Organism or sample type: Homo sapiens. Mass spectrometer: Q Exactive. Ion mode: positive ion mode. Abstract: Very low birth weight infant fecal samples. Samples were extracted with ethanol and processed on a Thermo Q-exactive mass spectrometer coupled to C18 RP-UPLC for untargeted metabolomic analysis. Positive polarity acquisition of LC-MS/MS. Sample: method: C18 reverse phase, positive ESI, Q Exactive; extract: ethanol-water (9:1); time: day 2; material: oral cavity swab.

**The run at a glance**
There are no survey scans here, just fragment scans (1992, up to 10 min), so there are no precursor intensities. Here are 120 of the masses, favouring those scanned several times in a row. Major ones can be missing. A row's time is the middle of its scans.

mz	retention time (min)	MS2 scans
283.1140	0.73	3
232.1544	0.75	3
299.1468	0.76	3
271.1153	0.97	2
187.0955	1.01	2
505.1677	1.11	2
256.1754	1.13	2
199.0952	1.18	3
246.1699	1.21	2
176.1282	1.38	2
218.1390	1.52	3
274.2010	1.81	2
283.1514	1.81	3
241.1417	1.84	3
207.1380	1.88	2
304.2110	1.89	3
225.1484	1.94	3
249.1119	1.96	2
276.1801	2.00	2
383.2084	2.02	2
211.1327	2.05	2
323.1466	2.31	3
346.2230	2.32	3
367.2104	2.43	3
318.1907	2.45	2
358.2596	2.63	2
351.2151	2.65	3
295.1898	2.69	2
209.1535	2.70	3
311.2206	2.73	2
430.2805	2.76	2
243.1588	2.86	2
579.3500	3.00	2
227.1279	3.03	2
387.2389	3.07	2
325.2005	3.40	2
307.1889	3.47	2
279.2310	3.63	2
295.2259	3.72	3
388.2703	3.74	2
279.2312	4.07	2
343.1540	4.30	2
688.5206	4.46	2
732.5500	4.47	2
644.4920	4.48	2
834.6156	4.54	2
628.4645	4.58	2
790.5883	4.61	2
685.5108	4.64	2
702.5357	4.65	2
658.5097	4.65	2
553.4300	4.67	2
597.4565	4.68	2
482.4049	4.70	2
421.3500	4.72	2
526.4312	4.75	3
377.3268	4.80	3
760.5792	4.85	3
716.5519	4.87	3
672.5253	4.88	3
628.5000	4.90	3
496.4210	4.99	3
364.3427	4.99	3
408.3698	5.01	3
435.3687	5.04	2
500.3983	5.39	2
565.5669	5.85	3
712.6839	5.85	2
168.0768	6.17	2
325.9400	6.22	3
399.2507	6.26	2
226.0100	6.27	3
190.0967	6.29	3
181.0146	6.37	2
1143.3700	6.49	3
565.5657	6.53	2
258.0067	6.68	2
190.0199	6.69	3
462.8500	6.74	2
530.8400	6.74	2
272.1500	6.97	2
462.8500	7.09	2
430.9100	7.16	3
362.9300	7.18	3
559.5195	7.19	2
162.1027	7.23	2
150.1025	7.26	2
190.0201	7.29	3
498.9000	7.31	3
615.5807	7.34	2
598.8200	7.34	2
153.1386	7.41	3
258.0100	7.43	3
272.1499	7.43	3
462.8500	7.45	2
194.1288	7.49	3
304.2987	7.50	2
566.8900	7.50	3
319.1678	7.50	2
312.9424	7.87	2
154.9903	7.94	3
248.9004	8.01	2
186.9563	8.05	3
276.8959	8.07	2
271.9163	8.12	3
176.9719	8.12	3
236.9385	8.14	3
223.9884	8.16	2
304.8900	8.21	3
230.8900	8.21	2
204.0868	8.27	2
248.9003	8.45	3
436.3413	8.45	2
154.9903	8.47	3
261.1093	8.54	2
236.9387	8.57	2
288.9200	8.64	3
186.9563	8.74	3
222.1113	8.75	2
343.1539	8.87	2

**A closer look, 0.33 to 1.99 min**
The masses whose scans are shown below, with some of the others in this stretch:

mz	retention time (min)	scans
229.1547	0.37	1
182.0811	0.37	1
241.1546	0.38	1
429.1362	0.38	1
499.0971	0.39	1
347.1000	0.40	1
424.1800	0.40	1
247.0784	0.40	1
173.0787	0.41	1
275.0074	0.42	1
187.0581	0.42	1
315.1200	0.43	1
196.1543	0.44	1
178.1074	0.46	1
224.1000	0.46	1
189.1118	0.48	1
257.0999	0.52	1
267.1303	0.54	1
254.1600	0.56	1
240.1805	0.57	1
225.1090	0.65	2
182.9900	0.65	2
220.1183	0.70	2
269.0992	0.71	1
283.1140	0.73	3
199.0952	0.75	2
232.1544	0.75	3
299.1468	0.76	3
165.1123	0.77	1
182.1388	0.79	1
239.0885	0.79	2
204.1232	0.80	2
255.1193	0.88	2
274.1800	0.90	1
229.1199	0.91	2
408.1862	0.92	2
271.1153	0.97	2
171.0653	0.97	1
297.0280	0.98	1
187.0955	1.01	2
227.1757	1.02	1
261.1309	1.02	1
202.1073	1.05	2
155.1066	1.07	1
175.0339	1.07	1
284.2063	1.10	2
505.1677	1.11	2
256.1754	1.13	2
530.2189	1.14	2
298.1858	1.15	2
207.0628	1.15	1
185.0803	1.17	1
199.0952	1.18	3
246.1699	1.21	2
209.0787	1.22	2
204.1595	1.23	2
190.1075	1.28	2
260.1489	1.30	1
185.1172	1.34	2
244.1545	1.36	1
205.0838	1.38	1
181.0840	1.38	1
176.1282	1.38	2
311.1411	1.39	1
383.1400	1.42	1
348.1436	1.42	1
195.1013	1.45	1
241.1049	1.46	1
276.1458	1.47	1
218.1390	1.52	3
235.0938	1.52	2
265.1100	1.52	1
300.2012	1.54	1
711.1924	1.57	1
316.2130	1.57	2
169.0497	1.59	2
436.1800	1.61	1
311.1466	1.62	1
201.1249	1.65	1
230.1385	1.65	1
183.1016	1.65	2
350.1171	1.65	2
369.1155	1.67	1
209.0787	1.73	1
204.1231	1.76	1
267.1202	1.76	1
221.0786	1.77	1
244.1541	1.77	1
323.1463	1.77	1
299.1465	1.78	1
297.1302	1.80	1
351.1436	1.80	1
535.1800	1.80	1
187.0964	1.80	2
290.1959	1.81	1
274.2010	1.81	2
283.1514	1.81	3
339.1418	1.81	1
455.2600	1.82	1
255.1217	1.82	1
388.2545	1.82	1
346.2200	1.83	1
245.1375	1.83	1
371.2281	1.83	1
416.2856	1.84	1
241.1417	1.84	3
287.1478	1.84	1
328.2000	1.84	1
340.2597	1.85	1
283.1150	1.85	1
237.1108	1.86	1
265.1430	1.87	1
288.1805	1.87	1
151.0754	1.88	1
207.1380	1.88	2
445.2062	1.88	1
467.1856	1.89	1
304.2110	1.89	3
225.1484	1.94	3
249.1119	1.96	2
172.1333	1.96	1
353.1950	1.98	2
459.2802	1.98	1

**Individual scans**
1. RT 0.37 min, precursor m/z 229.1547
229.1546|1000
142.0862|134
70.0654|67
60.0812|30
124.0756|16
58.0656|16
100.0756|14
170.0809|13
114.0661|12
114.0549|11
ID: [M]+ of C11H21N2O3, probably Tmap, CC(C(=O)N1CCCC1C(=O)[O-])[N+](C)(C)C. Class: Carboxylic acids and derivatives.
Chance of each structure for C11H20N2O3 [M]+:
- 0.71 Tmap, CC(C(=O)N1CCCC1C(=O)[O-])[N+](C)(C)C
- 0.29 something else
Annotated peaks:
- 229.1546: C11H21N2O3+ (precursor)
- 170.0809: C8H12NO3+
- 142.0862: C7H12NO2+
- 124.0756: C7H10NO+
- 114.0549: C5H8NO2+
- 100.0756: C5H10NO+
- 70.0654: C4H8N+ pyrrolinium (proline/pyrrolidine immonium)
- 60.0812: C3H10N+ protonated trimethylamine
- 58.0656: C3H8N+

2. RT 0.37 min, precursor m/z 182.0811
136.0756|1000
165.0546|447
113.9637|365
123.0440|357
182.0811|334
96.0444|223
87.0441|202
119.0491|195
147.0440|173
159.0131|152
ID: [M+H]+ of C9H11NO3; best candidate, uncertain: Tyrosine, NC(Cc1ccc(O)cc1)C(=O)O.
Chance of each structure for C9H11NO3 [M+H]+:
- 0.67 Tyrosine, NC(Cc1ccc(O)cc1)C(=O)O
- 0.33 something else
Annotated peaks:
- 182.0811: C9H12NO3+ (precursor)
- 165.0546: C9H9O3+
- 147.0440: C9H7O2+
- 136.0756: C8H10NO+
- 123.0440: C7H7O2+
- 119.0491: C8H7O+
- 96.0444: C5H6NO+
- 87.0441: C4H7O2+

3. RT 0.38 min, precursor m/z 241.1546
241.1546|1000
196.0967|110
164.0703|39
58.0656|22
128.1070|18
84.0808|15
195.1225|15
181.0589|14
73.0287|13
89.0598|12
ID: Tentative composition C12H21N2O3+.
Annotated peaks:
- 241.1546: C12H21N2O3+ (precursor)
- 196.0967: C10H14NO3+
- 164.0703: C9H10NO2+
- 128.1070: C7H14NO+
- 84.0808: C5H10N+
- 73.0287: C3H5O2+
- 58.0656: C3H8N+

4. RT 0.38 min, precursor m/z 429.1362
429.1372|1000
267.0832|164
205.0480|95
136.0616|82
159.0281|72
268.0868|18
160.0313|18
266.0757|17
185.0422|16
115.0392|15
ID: Tentatively COc1cc(C(O)C(O)CO)cc(OC)c1OC1OC(CO)C(O)C(O)C1O or a related isomer (C17H26O11, [M+Na]+).
Annotated peaks:
- 429.1372: C17H26NaO11+ (precursor)
- 267.0832: C11H16NaO6+
- 266.0757: C11H15NaO6+•
- 205.0480: C9H10NaO4+
- 185.0422: C6H10NaO5+
- 159.0281: C6H7O5+
- 115.0392: C5H7O3+

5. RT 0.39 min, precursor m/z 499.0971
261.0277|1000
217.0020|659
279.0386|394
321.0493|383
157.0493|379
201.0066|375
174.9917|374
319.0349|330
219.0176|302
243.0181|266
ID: Neutral losses: C6H12O6 to 319.0349, C12H20O10 to 174.9917. Tentative formulas, best first: C19H25NaO12P+ 0.10.

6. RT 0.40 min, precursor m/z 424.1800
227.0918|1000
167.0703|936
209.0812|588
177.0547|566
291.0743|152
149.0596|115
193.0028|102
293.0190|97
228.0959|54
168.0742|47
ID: Elutes with scan 4, and the two masses fit one molecule, C17H26O11, as [M+Na]+ there and [M+NH4]+ here. The ion is then C17H30NO11+.
Chance of each structure for C17H26O11 [M+NH4]+:
- 0.15 COc1cc(C(O)C(O)CO)cc(OC)c1OC1OC(CO)C(O)C(O)C1O
- 0.13 COc1cc(C(O)C(CO)OC2OC(CO)C(O)C(O)C2O)cc(OC)c1O
- 0.12 COc1cc(C(OC2OC(CO)C(O)C(O)C2O)C(O)CO)cc(OC)c1O
- 0.03 COc1cc(C(O)C(O)COC2OC(CO)C(O)C(O)C2O)cc(OC)c1O
- 0.57 something else
Annotated peaks:
- 291.0743: C14H13NO6+•
- 227.0918: C11H15O5+
- 209.0812: C11H13O4+
- 177.0547: C10H9O3+
- 167.0703: C9H11O3+
- 149.0596: C9H9O2+

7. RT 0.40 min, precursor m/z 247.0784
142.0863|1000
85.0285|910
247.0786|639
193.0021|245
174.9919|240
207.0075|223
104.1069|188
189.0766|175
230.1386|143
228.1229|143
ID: By mass alone: 85.0285 C4H5O2+.

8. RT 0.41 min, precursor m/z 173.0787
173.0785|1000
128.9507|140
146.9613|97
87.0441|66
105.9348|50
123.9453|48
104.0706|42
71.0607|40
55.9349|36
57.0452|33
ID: By mass alone: 104.0706 C4H10NO2+, 71.0607 C3H7N2+, 57.0452 C2H5N2+.

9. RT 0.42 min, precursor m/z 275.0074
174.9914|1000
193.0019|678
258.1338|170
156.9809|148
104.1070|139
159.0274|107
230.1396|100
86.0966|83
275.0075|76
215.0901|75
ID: Likely metal adduct ion. A better scan would help confirm this.

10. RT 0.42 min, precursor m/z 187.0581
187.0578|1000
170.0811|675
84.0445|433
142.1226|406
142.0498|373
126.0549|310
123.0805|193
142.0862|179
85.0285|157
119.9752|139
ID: By mass alone: 142.0498 C6H8NO3+, 84.0445 C4H6NO+. Possible markers: 84.0445 (glutamate or glutamine fragment).

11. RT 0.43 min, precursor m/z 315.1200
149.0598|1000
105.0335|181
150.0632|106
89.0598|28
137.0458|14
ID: No annotation.

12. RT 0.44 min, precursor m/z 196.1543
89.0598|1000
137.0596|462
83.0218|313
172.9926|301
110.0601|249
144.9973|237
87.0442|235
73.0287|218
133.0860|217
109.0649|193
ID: Tentative composition C8H22NO4+.

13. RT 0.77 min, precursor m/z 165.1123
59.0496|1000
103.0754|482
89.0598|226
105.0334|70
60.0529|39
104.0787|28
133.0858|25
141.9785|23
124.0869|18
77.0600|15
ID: [M+H]+ of C7H16O4, probably Triethylene glycol monomethyl ether, COCCOCCOCCO. Class: Organooxygen compounds.
Chance of each structure for C7H16O4 [M+H]+:
- 0.74 Triethylene glycol monomethyl ether, COCCOCCOCCO
- 0.26 something else
Annotated peaks:
- 103.0754: C5H11O2+ (piece *CCOCCOC)
- 89.0598: C4H9O2+
- 59.0496: C3H7O+

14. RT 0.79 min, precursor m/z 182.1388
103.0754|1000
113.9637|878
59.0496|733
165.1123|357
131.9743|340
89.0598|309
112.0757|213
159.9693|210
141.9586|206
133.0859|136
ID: Elutes with scan 13, and the two masses fit one molecule, C7H16O4, as [M+H]+ there and [M+NH4]+ here. That would make the ion C7H20NO4+.
Annotated peaks:
- 165.1123: C7H17O4+
- 133.0859: C6H13O3+
- 103.0754: C5H11O2+
- 89.0598: C4H9O2+
- 59.0496: C3H7O+

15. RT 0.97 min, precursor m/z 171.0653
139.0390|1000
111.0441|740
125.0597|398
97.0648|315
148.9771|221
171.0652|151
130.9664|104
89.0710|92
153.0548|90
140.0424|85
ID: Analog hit: 3,4-Dihydroxymandelic acid | O=C(O)C(O)c1ccc(O)c(O)c1 | [M+H-H2O]+ | delta +4.0313 | +H4. (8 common, 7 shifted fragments) Ion formula C8H11O4+. The link is tentative.
Annotated peaks:
- 171.0652: C8H11O4+ (precursor)
- 153.0548: C8H9O3+
- 139.0390: C7H7O3+
- 125.0597: C7H9O2+
- 111.0441: C6H7O2+
- 97.0648: C6H9O+

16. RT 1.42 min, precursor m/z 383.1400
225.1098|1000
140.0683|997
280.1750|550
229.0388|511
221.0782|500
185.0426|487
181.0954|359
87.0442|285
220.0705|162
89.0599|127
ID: By mass alone: 89.0599 C4H9O2+, 87.0442 C4H7O2+.

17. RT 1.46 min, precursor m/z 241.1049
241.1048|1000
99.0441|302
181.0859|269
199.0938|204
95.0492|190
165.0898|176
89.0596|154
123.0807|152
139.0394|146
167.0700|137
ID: Composition C10H18NaO5+; not identified further. This ion alone may not settle the call.
Annotated peaks:
- 241.1048: C10H18NaO5+ (precursor)
- 199.0938: C8H16NaO4+
- 181.0859: C10H13O3+
- 167.0700: C9H11O3+
- 165.0898: C8H14NaO2+
- 139.0394: C7H7O3+
- 123.0807: C8H11O+
- 99.0441: C5H7O2+
- 95.0492: C6H7O+
- 89.0596: C4H9O2+

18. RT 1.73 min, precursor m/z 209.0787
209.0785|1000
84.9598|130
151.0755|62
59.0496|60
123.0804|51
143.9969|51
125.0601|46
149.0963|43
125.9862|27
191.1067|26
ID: By mass alone: 59.0496 C3H7O+.

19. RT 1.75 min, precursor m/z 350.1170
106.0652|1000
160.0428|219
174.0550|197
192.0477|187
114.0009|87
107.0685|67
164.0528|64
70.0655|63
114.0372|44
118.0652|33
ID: [M+H]+ of Ampicillin (C16H19N3O4S); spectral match. CC1(C)SC2C(NC(=O)C(N)c3ccccc3)C(=O)N2C1C(=O)O. (Organoheterocyclic compounds / Lactams).
Annotated peaks:
- 192.0477: C10H10NOS+
- 174.0550: C10H8NO2+
- 164.0528: C9H10NS+
- 160.0428: C6H10NO2S+
- 118.0652: C8H8N+
- 114.0372: C5H8NS+
- 114.0009: C4H4NOS+
- 106.0652: C7H8N+ (piece *C(N)c1ccccc1)
- 70.0655: C4H8N+

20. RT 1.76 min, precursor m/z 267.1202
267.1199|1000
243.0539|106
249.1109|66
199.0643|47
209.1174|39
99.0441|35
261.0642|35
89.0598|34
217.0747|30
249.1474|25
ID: C12H20NaO5+; most likely C12H20O5 as [M+Na]+. No structure assigned. A better scan would help confirm this.
Annotated peaks:
- 267.1199: C12H20NaO5+ (precursor)
- 249.1109: C12H18NaO4+
- 209.1174: C12H17O3+
- 99.0441: C5H7O2+
- 89.0598: C4H9O2+

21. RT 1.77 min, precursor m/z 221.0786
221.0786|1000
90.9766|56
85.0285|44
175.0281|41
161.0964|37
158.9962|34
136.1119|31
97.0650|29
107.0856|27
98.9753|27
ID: C10H14NaO4+; most likely C10H14O4 as [M+Na]+. No structure assigned. A better scan would help confirm this.
Annotated peaks:
- 221.0786: C10H14NaO4+ (precursor)
- 107.0856: C8H11+
- 97.0650: C6H9O+
- 85.0285: C4H5O2+

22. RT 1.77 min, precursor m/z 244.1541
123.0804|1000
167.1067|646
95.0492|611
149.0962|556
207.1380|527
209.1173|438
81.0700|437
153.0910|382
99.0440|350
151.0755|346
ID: C12H22NO4+; most likely C12H18O4 as [M+NH4]+. No structure assigned.
Annotated peaks:
- 209.1173: C12H17O3+
- 167.1067: C10H15O2+
- 153.0910: C9H13O2+
- 151.0755: C9H11O2+
- 149.0962: C10H13O+
- 123.0804: C8H11O+
- 99.0440: C5H7O2+
- 95.0492: C6H7O+
- 81.0700: C6H9+

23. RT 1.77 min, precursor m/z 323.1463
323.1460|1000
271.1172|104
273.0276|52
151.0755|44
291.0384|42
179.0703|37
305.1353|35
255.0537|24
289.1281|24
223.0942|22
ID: Tentative composition C15H24NaO6+.
Annotated peaks:
- 323.1460: C15H24NaO6+ (precursor)
- 305.1353: C15H22NaO5+
- 271.1172: C13H19O6+
- 223.0942: C10H16NaO4+
- 179.0703: C10H11O3+
- 151.0755: C9H11O2+

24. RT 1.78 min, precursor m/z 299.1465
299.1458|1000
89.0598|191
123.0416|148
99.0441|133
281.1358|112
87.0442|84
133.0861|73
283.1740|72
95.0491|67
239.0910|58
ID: C13H24NaO6+; most likely C13H24O6 as [M+Na]+. No structure assigned. A better scan would help confirm this.
Annotated peaks:
- 299.1458: C13H24NaO6+ (precursor)
- 281.1358: C13H22NaO5+
- 133.0861: C6H13O3+
- 123.0416: C5H8NaO2+
- 99.0441: C5H7O2+
- 95.0491: C6H7O+
- 89.0598: C4H9O2+
- 87.0442: C4H7O2+

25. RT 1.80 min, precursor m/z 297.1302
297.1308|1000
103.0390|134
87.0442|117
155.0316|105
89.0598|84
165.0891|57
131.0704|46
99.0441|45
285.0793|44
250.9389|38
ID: C13H22NaO6+; most likely C13H22O6 as [M+Na]+. No structure assigned.
Annotated peaks:
- 297.1308: C13H22NaO6+ (precursor)
- 165.0891: C8H14NaO2+
- 155.0316: C5H8NaO4+
- 131.0704: C6H11O3+
- 103.0390: C4H7O3+
- 99.0441: C5H7O2+
- 89.0598: C4H9O2+
- 87.0442: C4H7O2+

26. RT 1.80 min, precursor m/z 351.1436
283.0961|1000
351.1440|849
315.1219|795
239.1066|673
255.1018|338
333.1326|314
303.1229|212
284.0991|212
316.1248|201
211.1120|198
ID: Neutral losses: H2O to 333.1326, 2 H2O to 315.1219.

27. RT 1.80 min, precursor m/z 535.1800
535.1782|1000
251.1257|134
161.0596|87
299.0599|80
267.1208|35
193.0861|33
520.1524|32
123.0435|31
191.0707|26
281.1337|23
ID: Tentative composition C24H32NaO12+. A better scan would help confirm this.
Annotated peaks:
- 535.1782: C24H32NaO12+ (precursor)
- 520.1524: C23H29NaO12+•
- 281.1337: C22H17+
- 267.1208: C12H20NaO5+
- 251.1257: C12H20NaO4+
- 193.0861: C11H13O3+
- 191.0707: C11H11O3+
- 161.0596: C10H9O2+
- 123.0435: C7H7O2+

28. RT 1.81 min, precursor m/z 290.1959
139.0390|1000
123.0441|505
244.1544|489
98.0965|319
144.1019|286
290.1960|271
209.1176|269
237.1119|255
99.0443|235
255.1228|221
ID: Tentative composition C14H28NO5+. This ion alone may not settle the call.
Annotated peaks:
- 290.1960: C14H28NO5+ (precursor)
- 244.1544: C12H22NO4+
- 209.1176: C12H17O3+
- 144.1019: C7H14NO2+
- 139.0390: C7H7O3+
- 123.0441: C7H7O2+
- 99.0443: C5H7O2+
- 98.0965: C6H12N+

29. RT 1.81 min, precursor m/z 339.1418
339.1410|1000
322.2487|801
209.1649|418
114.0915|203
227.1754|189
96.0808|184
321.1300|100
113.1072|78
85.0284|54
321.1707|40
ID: Tentative composition C15H24NaO7+. A better scan would help confirm this.

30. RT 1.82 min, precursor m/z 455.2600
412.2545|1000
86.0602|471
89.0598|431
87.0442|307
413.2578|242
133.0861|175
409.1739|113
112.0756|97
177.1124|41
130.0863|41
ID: Neutral losses: HNCO to 412.2545. By mass alone: 89.0598 C4H9O2+, 87.0442 C4H7O2+, 86.0602 C4H8NO+. Possible markers: 89.0598 (polyethylene glycol unit). Tentative formulas, best first: C19H39N2O10+ 0.12.

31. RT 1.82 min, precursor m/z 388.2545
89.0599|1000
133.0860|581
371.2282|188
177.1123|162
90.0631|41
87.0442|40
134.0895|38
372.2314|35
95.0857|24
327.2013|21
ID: [M+NH4]+ of C16H34O9, probably Octaethylene glycol, OCCOCCOCCOCCOCCOCCOCCOCCO. Class: Organooxygen compounds.
Chance of each structure for C16H34O9 [M+NH4]+:
- 0.90 Octaethylene glycol, OCCOCCOCCOCCOCCOCCOCCOCCO
- 0.10 something else
Annotated peaks:
- 371.2282: C16H35O9+
- 177.1123: C8H17O4+ (piece *CCOCCOCCOCCO)
- 133.0860: C6H13O3+ (piece *CCOCCOCCO)
- 89.0599: C4H9O2+ (piece *CCOCCO)

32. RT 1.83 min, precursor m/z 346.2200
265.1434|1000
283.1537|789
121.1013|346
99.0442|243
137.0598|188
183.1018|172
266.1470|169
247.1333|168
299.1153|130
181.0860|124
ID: Tentative composition C17H32NO6+.
Annotated peaks:
- 283.1537: C15H23O5+
- 265.1434: C15H21O4+
- 247.1333: C15H19O3+
- 183.1018: C10H15O3+
- 181.0860: C10H13O3+
- 137.0598: C8H9O2+
- 121.1013: C9H13+
- 99.0442: C5H7O2+

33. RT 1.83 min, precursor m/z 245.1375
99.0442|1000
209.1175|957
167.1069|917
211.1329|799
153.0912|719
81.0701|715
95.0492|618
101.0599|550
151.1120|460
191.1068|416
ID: Comes out with scan 20, and together they fit one molecule, C12H20O5, as [M+Na]+ there and [M+H]+ here. So this ion is probably C12H21O5+.
Annotated peaks:
- 209.1175: C12H17O3+
- 191.1068: C12H15O2+
- 167.1069: C10H15O2+
- 153.0912: C9H13O2+
- 151.1120: C10H15O+
- 101.0599: C5H9O2+
- 99.0442: C5H7O2+
- 95.0492: C6H7O+
- 81.0701: C6H9+

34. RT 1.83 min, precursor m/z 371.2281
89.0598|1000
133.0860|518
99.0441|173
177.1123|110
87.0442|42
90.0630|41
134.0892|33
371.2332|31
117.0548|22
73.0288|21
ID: Appears at about the same time as scan 31, and together they fit one molecule, C16H34O9, as [M+NH4]+ there and [M+H]+ here. Best structure, with high confidence: Octaethylene glycol, OCCOCCOCCOCCOCCOCCOCCOCCO (C16H34O9, [M+H]+).
Chance of each structure for C16H34O9 [M+H]+:
- 0.91 Octaethylene glycol, OCCOCCOCCOCCOCCOCCOCCOCCO
- 0.09 something else
Annotated peaks:
- 177.1123: C8H17O4+ (piece *CCOCCOCCOCCO)
- 133.0860: C6H13O3+ (piece *CCOCCOCCO)
- 99.0441: C5H7O2+
- 89.0598: C4H9O2+ (piece *CCOCCO)
- 87.0442: C4H7O2+

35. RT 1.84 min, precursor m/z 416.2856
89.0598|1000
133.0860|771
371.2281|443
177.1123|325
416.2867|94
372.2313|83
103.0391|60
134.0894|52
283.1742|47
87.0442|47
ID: C18H42NO9+; most likely C18H38O9 as [M+NH4]+. No structure assigned. Class: Organooxygen compounds.
Chance of each structure for C18H38O9 [M+NH4]+:
- 0.41 3,6,9,12,15,18,21,24-octaoxahexacosan-1-ol, CCOCCOCCOCCOCCOCCOCCOCCOCCO
- 0.59 something else
Annotated peaks:
- 416.2867: C18H42NO9+ (precursor)
- 371.2281: C16H35O9+
- 283.1742: C12H27O7+
- 177.1123: C8H17O4+
- 133.0860: C6H13O3+
- 103.0391: C4H7O3+
- 89.0598: C4H9O2+
- 87.0442: C4H7O2+

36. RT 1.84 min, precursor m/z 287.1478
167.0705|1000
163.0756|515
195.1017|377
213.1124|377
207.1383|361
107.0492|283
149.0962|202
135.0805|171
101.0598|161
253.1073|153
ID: C14H23O6+; most likely C14H22O6 as [M+H]+. No structure assigned.
Chance of each structure for C14H22O6 [M+H]+:
- 0.13 COc1cc(CCCO)cc(OC)c1OC(CO)CO
- 0.87 something else
Annotated peaks:
- 253.1073: C13H17O5+
- 213.1124: C11H17O4+
- 207.1383: C13H19O2+
- 195.1017: C11H15O3+
- 167.0705: C9H11O3+
- 149.0962: C10H13O+
- 135.0805: C9H11O+
- 107.0492: C7H7O+
- 101.0598: C5H9O2+

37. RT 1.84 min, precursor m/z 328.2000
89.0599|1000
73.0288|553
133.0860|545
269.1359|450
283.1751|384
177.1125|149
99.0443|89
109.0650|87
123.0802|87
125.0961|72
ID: By mass alone: 89.0599 C4H9O2+, 73.0288 C3H5O2+. Possible markers: 89.0599 (polyethylene glycol unit).

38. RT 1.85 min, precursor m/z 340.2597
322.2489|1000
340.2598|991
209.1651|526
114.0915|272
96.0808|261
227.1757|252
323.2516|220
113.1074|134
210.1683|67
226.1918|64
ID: [M+H]+ of C18H33N3O3, probably O=C1CCCCCNC(=O)CCCCCNC(=O)CCCCCN1. Class: Lactams.
Chance of each structure for C18H33N3O3 [M+H]+:
- 0.73 O=C1CCCCCNC(=O)CCCCCNC(=O)CCCCCN1
- 0.27 something else
Annotated peaks:
- 340.2598: C18H34N3O3+ (precursor)
- 322.2489: C18H32N3O2+
- 227.1757: C12H23N2O2+
- 226.1918: C12H24N3O+
- 209.1651: C12H21N2O+
- 114.0915: C6H12NO+
- 113.1074: C6H13N2+
- 96.0808: C6H10N+

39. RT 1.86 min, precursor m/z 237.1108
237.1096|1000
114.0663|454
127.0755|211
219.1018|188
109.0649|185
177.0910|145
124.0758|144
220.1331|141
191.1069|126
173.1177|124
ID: Neutral losses: C2H4O2 to 177.0910.

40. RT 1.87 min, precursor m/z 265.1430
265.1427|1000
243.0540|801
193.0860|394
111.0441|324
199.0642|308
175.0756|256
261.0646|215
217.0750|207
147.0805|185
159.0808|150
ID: Composition C15H21O4+; not identified further. A better scan would help confirm this.
Annotated peaks:
- 265.1427: C15H21O4+ (precursor)
- 193.0860: C11H13O3+
- 175.0756: C11H11O2+
- 159.0808: C11H11O+
- 147.0805: C10H11O+
- 111.0441: C6H7O2+

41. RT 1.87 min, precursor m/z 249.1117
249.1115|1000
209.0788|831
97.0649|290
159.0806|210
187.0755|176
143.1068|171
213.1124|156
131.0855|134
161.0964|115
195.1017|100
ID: Tentative composition C14H17O4+.
Annotated peaks:
- 249.1115: C14H17O4+ (precursor)
- 195.1017: C11H15O3+
- 187.0755: C12H11O2+
- 161.0964: C11H13O+
- 159.0806: C11H11O+
- 131.0855: C10H11+
- 97.0649: C6H9O+

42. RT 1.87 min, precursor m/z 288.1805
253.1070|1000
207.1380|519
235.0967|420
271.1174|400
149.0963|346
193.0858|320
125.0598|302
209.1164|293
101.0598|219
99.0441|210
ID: Tentative composition C14H26NO5+. A better scan would help confirm this.
Annotated peaks:
- 209.1164: C12H17O3+
- 207.1380: C13H19O2+
- 193.0858: C11H13O3+
- 149.0963: C10H13O+
- 125.0598: C7H9O2+
- 101.0598: C5H9O2+
- 99.0441: C5H7O2+

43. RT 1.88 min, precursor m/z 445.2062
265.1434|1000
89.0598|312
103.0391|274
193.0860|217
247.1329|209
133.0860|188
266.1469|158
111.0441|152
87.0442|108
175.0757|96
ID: [M+H]+ of C21H32O10; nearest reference CC(C=CC1(O)C2(C)COC1(C)CC(OC1OC(CO)C(O)C(O)C1O)C2)=CC(=O)O, or a close isomer.
Annotated peaks:
- 265.1434: C15H21O4+
- 247.1329: C15H19O3+
- 193.0860: C11H13O3+
- 175.0757: C11H11O2+
- 111.0441: C6H7O2+

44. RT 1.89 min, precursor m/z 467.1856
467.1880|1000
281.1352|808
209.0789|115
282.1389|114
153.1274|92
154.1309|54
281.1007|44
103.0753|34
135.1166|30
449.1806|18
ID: Appears at about the same time as scan 43, and the two masses fit one molecule, C21H32O10, as [M+H]+ there and [M+Na]+ here. From this scan alone: Tentatively dihydrophaseic acid 4-O-glucoside, CC(C=CC1(O)C2(C)COC1(C)CC(OC1OC(CO)C(O)C(O)C1O)C2)=CC(=O)O or a related isomer (C21H32O10, [M+Na]+). This ion alone may not settle the call.
Annotated peaks:
- 467.1880: C21H32NaO10+ (precursor)
- 281.1352: C13H22NaO5+
- 209.0789: C9H14NaO4+
- 153.1274: C10H17O+
- 103.0753: C5H11O2+

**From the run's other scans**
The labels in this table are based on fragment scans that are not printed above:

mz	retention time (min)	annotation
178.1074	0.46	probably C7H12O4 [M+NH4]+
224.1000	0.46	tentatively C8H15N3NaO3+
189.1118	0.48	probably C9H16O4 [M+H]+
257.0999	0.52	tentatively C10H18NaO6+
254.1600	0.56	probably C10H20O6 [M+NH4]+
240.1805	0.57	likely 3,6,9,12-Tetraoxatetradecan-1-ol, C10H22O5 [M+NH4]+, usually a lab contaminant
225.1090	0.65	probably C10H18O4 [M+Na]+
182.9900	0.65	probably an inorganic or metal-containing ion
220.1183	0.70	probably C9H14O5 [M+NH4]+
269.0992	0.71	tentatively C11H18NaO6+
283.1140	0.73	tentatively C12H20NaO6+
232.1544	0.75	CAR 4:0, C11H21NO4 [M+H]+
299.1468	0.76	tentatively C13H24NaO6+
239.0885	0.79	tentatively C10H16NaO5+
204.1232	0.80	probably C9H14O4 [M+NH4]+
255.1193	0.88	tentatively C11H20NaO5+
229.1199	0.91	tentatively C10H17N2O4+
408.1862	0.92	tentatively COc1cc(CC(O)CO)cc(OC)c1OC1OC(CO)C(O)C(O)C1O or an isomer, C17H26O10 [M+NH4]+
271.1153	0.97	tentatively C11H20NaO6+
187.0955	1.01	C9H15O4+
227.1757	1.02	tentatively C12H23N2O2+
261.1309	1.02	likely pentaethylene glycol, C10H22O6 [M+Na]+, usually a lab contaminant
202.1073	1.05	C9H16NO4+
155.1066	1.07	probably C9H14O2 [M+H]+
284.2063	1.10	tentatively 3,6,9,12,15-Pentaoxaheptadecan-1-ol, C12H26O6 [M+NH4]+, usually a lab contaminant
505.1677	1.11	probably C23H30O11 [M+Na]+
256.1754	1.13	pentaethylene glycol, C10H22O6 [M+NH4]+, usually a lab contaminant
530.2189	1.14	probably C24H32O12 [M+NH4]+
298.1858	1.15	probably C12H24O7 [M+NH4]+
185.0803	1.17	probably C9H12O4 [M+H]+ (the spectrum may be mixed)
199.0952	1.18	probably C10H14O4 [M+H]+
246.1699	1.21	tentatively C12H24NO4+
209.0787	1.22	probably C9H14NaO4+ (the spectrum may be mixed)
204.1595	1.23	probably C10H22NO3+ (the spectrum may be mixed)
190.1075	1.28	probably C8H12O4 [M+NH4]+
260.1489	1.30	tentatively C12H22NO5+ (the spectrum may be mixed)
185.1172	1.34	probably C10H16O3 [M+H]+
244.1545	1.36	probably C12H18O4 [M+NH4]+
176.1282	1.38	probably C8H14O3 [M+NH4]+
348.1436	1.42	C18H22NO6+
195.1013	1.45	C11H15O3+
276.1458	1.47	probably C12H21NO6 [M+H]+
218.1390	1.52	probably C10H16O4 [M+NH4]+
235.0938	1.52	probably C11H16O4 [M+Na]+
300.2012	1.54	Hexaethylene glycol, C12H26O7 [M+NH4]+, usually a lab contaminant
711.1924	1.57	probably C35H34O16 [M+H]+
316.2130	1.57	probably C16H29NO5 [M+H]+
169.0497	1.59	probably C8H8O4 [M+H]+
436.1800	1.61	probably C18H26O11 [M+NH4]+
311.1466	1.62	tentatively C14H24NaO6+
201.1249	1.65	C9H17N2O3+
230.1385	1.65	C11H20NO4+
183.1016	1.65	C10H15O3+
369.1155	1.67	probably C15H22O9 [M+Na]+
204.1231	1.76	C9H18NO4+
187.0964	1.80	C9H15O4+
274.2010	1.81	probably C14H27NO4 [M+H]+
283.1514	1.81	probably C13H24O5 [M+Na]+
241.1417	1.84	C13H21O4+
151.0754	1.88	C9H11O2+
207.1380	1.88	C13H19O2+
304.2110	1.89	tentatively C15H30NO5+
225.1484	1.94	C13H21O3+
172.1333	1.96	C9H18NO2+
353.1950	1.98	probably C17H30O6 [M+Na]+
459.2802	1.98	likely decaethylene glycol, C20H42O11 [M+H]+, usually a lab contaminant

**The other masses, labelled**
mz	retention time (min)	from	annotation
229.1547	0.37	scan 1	likely Tmap, C11H21N2O3 [M]+
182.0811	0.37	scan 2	tentatively Tyrosine, C9H11NO3 [M+H]+
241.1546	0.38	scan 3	tentatively C12H21N2O3+
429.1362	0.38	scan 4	tentatively COc1cc(C(O)C(O)CO)cc(OC)c1OC1OC(CO)C(O)C(O)C1O or an isomer, C17H26O11 [M+Na]+
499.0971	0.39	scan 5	unassigned
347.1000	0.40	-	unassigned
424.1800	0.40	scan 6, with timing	probably [M+NH4]+ of the molecule that gives 429.1362 (C17H26O11)
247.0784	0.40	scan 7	unassigned
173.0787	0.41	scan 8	unassigned
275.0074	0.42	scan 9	probably a metal adduct ion
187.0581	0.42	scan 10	unassigned
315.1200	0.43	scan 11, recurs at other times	unassigned (perhaps background, or a peak's tail)
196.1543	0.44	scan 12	tentatively C8H22NO4+
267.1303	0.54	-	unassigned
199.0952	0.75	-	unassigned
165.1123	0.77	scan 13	likely Triethylene glycol monomethyl ether, C7H16O4 [M+H]+, usually a lab contaminant
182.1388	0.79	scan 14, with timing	probably [M+NH4]+ of the molecule that gives 165.1123 (likely Triethylene glycol monomethyl ether), usually a lab contaminant
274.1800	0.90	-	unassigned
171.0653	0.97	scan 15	C8H11O4+
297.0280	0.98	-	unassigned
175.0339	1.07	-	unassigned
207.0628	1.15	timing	probably [M+Na]+ of the molecule that gives 185.0803 (C9H12O4)
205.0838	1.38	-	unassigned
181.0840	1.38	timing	probably [M+Na]+ of the molecule that gives 176.1282 (C8H14O3)
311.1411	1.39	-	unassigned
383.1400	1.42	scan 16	unassigned
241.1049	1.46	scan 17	probably C10H18NaO5+
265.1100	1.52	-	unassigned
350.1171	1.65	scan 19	putatively Ampicillin, C16H19N3O4S [M+H]+
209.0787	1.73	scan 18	unassigned
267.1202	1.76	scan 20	probably C12H20O5 [M+Na]+
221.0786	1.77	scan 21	probably C10H14O4 [M+Na]+
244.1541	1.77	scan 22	probably C12H18O4 [M+NH4]+
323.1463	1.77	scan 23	tentatively C15H24NaO6+
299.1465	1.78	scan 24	probably C13H24O6 [M+Na]+
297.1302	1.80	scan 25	probably C13H22O6 [M+Na]+
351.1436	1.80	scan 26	unassigned
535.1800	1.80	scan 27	tentatively C24H32NaO12+
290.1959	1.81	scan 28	tentatively C14H28NO5+
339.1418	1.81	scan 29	tentatively C15H24NaO7+
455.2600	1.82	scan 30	unassigned
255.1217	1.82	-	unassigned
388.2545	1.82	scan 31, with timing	probably [M+NH4]+ of the molecule that gives 371.2281 (Octaethylene glycol), usually a lab contaminant
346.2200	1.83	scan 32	tentatively C17H32NO6+
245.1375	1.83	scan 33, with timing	probably [M+H]+ of the molecule that gives 267.1202 (C12H20O5)
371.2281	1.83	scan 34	Octaethylene glycol, C16H34O9 [M+H]+, usually a lab contaminant
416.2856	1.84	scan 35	probably C18H38O9 [M+NH4]+, in a PEG-type series, so probably a contaminant
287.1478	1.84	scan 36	probably C14H22O6 [M+H]+
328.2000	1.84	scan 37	unassigned
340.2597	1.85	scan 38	likely O=C1CCCCCNC(=O)CCCCCNC(=O)CCCCCN1, C18H33N3O3 [M+H]+, usually a lab contaminant
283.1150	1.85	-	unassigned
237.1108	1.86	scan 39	unassigned
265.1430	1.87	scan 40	probably C15H21O4+
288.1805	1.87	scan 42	tentatively C14H26NO5+
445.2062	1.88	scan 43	tentatively CC(C=CC1(O)C2(C)COC1(C)CC(OC1OC(CO)C(O)C(O)C1O)C2)=CC(=O)O or an isomer, C21H32O10 [M+H]+
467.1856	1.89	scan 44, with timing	tentatively dihydrophaseic acid 4-O-glucoside or an isomer, C21H32O10 [M+Na]+, though it may just be [M+Na]+ of the molecule that gives 445.2062 (C21H32O10)
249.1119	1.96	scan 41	tentatively C14H17O4+

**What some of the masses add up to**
- At 0.38 min, 2 masses probably come from one molecule, tentatively COc1cc(C(O)C(O)CO)cc(OC)c1OC1OC(CO)C(O)C(O)C1O or an isomer (C17H26O11): 429.1362 [M+Na]+ and 424.1800 [M+NH4]+.
- At 0.77 min, 2 masses probably come from one molecule, likely Triethylene glycol monomethyl ether (C7H16O4), usually a lab contaminant: 165.1123 [M+H]+ and 182.1388 [M+NH4]+.
- At 1.17 min, 2 masses probably come from one molecule, C9H12O4: 185.0803 [M+H]+ and 207.0628 [M+Na]+.
- At 1.38 min, 2 masses probably come from one molecule, C8H14O3: 176.1282 [M+NH4]+ and 181.0840 [M+Na]+.
- At 1.76 min, 2 masses probably come from one molecule, C12H20O5: 267.1202 [M+Na]+ and 245.1375 [M+H]+.
- At 1.83 min, 2 masses probably come from one molecule, Octaethylene glycol (C16H34O9), usually a lab contaminant: 371.2281 [M+H]+ and 388.2545 [M+NH4]+.